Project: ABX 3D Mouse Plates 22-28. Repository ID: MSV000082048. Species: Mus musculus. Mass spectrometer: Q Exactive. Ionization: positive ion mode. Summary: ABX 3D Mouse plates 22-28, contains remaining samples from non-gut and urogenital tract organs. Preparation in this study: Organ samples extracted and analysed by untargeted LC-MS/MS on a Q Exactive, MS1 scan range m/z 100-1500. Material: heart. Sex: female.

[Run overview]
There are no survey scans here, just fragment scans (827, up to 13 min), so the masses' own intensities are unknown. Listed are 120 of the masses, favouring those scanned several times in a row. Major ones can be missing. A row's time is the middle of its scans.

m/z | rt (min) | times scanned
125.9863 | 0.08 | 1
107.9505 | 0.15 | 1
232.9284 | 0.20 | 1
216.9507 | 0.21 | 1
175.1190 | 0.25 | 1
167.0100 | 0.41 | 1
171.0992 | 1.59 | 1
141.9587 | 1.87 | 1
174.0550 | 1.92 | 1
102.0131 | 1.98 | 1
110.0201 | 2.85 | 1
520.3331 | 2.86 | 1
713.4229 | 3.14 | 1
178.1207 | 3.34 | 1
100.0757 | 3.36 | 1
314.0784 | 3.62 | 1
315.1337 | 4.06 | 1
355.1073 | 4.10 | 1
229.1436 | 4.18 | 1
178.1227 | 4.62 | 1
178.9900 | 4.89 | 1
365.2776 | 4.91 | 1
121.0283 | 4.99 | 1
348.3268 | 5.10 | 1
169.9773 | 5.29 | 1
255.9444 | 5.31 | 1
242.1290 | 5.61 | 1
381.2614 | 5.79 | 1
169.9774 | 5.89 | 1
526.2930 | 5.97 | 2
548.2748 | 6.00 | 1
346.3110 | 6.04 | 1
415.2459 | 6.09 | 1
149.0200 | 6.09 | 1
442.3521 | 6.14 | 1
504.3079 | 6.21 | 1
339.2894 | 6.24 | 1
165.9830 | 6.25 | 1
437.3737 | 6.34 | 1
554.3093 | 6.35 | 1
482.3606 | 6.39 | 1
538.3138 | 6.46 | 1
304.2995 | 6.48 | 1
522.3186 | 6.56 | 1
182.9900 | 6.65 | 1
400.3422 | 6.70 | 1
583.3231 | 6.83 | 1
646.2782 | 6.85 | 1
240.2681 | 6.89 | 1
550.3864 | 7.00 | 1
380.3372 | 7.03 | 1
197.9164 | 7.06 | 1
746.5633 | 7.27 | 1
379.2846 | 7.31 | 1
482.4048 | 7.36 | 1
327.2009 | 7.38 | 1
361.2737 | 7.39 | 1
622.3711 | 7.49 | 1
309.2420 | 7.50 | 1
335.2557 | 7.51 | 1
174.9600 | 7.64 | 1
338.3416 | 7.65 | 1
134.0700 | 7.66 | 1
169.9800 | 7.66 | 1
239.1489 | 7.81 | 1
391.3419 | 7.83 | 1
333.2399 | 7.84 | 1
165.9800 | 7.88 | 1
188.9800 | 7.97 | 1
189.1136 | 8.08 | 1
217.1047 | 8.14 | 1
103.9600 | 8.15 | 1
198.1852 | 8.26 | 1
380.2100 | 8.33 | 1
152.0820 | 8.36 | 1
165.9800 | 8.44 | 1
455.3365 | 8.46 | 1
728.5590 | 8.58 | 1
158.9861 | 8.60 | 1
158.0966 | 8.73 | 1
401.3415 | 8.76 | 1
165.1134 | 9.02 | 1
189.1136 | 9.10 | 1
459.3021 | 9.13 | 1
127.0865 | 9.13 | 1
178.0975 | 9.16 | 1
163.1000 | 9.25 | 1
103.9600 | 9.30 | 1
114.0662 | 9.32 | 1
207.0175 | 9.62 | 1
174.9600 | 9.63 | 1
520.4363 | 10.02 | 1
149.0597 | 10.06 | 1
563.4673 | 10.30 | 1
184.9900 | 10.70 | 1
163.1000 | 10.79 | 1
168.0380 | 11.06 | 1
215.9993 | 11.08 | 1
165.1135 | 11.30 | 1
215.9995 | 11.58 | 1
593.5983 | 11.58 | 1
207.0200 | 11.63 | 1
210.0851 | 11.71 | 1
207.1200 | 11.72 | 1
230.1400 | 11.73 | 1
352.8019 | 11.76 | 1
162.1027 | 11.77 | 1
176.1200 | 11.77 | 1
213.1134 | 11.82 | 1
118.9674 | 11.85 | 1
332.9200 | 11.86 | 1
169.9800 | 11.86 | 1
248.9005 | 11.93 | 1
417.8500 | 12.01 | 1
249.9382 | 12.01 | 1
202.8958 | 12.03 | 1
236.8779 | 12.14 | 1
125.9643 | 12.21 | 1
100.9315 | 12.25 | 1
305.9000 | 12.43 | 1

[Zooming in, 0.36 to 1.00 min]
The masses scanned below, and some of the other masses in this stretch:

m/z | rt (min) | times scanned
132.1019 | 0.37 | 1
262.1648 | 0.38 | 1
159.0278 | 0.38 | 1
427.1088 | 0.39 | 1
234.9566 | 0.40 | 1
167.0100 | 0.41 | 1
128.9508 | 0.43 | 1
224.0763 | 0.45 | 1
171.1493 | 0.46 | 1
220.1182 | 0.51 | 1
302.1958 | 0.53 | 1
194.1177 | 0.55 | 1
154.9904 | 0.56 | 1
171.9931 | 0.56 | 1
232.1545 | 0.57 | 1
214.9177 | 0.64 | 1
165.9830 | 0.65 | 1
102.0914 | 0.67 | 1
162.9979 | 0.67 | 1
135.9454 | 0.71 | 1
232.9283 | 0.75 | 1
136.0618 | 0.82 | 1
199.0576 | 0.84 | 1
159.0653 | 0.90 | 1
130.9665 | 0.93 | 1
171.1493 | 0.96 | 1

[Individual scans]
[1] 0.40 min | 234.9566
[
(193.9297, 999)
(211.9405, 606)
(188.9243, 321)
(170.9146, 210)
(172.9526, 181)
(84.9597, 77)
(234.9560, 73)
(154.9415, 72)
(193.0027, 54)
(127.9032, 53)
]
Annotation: Reads as inorganic or metal-containing ion. (p = 0.80)

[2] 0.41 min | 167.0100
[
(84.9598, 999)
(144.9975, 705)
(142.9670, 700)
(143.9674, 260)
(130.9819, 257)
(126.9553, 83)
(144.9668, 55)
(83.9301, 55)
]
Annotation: Reads as inorganic or metal-containing ion. (p = 0.80)

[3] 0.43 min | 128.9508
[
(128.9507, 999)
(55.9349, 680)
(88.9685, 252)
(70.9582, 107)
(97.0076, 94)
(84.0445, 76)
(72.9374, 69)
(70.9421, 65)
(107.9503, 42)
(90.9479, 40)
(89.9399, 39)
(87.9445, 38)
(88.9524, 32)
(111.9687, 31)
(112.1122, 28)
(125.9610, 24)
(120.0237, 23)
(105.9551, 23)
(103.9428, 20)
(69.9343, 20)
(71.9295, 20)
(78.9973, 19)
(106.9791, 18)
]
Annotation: Reads as inorganic or metal-containing ion. (p = 0.80)

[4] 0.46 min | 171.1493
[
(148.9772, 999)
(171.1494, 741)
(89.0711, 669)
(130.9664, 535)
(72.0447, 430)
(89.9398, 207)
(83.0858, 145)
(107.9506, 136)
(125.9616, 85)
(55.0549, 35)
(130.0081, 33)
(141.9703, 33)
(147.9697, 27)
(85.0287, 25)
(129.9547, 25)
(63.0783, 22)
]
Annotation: Assigned product ions: 89.0711 C3H9N2O+, 83.0858 C6H11+, 72.0447 C3H6NO+. Tentative composition C9H19N2O+.

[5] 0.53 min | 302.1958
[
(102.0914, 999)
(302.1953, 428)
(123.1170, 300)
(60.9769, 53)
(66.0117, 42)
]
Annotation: The ion is C15H28NO5+. This scan alone may not settle the call. (p = 0.94).
Candidates for C15H27NO5 [M+H]+, with the chance of each:
  CC1(C)CC(OC(=O)CCC(=O)O)CC(C)(C)N1CCO, p=0.20
  CCON1C(C)(C)CC(OC(=O)CCC(=O)O)CC1(C)C, p=0.04
  none of these, p=0.76

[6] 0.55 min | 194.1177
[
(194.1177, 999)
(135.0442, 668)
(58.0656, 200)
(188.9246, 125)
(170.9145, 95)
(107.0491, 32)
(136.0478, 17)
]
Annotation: Precursor loses C3H9N to 135.0442. Fragments: 135.0442 C8H7O2+, 107.0491 C7H7O+, 58.0656 C3H8N+. Tentatively (4-carboxyphenyl)methyl-trimethylazanium, C[N+](C)(C)Cc1ccc(C(=O)O)cc1 or a related isomer (C11H16NO2, [M]+). (p = 0.52). Class: Benzene and substituted derivatives.
Candidates for C11H16NO2 [M]+, with the chance of each:
  (4-carboxyphenyl)methyl-trimethylazanium, C[N+](C)(C)Cc1ccc(C(=O)O)cc1, p=0.39
  (3-carboxyphenyl)methyl-trimethylazanium, C[N+](C)(C)Cc1cccc(C(=O)O)c1, p=0.03
  none of these, p=0.58

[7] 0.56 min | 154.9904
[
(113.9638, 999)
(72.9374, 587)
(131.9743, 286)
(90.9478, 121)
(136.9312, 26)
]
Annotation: Reads as inorganic or metal-containing ion. (p = 0.80)

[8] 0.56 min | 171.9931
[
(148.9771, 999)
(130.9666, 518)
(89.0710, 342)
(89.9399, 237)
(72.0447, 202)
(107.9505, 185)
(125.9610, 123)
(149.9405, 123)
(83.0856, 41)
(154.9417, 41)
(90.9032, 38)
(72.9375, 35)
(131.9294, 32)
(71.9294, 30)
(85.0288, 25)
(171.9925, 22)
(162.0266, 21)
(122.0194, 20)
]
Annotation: Reads as inorganic or metal-containing ion. (p = 0.80)

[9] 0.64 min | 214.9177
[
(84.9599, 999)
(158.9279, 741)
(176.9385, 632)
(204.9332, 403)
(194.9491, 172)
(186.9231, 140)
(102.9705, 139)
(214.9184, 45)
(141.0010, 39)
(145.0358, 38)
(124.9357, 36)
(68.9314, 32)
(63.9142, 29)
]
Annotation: Reads as inorganic or metal-containing ion. (p = 0.80)

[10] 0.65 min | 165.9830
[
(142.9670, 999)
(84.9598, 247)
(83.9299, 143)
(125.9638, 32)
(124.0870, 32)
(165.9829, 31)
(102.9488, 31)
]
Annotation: Reads as inorganic or metal-containing ion. (p = 0.80)

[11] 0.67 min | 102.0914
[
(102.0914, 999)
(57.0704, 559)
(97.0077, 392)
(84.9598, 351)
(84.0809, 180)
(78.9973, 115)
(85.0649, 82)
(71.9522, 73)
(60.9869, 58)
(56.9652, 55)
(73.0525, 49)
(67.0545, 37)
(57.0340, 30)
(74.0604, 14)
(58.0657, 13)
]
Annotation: Precursor loses NH3 to 85.0649, H2O to 84.0809, CH3NO to 57.0704. The ion is C5H12NO+.

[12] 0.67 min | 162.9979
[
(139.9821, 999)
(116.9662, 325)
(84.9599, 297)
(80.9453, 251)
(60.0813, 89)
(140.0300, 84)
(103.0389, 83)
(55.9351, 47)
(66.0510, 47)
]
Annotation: Reads as inorganic or metal-containing ion. (p = 0.80)

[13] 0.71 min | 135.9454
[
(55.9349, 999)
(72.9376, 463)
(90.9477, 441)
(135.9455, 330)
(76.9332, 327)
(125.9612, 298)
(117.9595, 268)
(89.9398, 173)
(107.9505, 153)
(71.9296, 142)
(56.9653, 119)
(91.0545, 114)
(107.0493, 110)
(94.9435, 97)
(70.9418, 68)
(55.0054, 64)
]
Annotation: Reads as inorganic or metal-containing ion. (p = 0.80)

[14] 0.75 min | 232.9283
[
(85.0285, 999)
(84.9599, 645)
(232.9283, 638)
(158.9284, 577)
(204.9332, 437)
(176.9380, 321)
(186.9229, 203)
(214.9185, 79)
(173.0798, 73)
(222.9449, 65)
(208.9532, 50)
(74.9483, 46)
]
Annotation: Reads as inorganic or metal-containing ion. (p = 0.80)

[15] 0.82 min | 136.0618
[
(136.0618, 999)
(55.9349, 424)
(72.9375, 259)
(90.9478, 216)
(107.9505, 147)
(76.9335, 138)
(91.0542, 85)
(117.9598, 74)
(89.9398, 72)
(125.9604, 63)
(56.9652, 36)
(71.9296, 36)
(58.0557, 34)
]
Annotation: Reads as inorganic or metal-containing ion. (p = 0.80)

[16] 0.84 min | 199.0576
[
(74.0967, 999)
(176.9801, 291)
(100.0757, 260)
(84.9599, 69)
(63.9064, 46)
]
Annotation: Not annotated.

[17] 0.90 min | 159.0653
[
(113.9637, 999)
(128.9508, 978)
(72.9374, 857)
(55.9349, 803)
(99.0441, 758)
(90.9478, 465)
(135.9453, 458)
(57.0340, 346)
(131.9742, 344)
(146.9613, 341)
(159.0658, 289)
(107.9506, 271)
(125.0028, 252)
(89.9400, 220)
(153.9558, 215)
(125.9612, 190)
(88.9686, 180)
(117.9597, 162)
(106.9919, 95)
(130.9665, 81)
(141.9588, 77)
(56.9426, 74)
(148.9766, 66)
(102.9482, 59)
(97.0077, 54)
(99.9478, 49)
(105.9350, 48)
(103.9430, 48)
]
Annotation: Precursor loses C2H4O2 to 99.0441. Fragments: 99.0441 C5H7O2+, 57.0340 C3H5O+. Tentative composition C7H11O4+. Much of the strong signal is not assigned to this ion.

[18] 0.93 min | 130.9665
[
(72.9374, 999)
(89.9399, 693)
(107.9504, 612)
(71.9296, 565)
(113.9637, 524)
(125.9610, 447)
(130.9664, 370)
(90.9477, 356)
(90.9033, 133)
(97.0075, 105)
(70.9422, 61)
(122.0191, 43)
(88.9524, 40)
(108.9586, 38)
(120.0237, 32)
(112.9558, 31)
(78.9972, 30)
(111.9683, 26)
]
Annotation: Reads as iron adduct ion (FeC2H5NO2+). (p = 0.97)

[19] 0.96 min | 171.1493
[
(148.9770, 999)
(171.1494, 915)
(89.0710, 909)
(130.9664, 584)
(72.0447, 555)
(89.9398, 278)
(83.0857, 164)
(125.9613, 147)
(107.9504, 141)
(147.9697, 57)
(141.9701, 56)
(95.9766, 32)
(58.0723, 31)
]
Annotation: Tentative composition C9H19N2O+.

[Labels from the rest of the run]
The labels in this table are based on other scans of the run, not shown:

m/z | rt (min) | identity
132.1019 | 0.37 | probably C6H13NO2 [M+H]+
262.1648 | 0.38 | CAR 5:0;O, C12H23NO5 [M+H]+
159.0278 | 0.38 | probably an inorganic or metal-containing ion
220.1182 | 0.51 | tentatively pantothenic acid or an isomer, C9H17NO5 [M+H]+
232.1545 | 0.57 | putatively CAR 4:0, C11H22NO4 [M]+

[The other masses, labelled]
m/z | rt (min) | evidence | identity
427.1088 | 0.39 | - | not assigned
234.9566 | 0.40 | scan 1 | probably an inorganic or metal-containing ion
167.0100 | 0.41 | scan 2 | probably an inorganic or metal-containing ion
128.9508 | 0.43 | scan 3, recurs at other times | probably an inorganic or metal-containing ion (perhaps background, or a peak's tail)
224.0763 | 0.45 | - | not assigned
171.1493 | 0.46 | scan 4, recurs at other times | tentatively C9H19N2O+ (perhaps background, or a peak's tail)
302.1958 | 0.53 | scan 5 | probably C15H28NO5+
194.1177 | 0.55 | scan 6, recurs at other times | tentatively (4-carboxyphenyl)methyl-trimethylazanium or an isomer, C11H16NO2 [M]+, usually a lab contaminant (perhaps background, or a peak's tail)
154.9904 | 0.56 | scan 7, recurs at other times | probably an inorganic or metal-containing ion (perhaps background, or a peak's tail)
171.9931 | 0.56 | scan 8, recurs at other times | probably an inorganic or metal-containing ion (perhaps background, or a peak's tail)
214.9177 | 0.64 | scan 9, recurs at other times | probably an inorganic or metal-containing ion (perhaps background, or a peak's tail)
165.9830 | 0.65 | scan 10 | probably an inorganic or metal-containing ion
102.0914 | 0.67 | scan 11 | probably C5H12NO+
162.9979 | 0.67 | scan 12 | probably an inorganic or metal-containing ion
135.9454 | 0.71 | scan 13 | probably an inorganic or metal-containing ion
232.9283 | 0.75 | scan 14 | probably an inorganic or metal-containing ion
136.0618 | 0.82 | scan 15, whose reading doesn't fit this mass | not assigned
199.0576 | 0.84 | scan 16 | not assigned
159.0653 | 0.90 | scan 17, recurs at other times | tentatively C7H11O4+ (the spectrum may be mixed) (perhaps background, or a peak's tail)
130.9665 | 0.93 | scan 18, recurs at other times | probably an iron adduct ion (perhaps background, or a peak's tail)
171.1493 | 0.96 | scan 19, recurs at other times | tentatively C9H19N2O+ (perhaps background, or a peak's tail)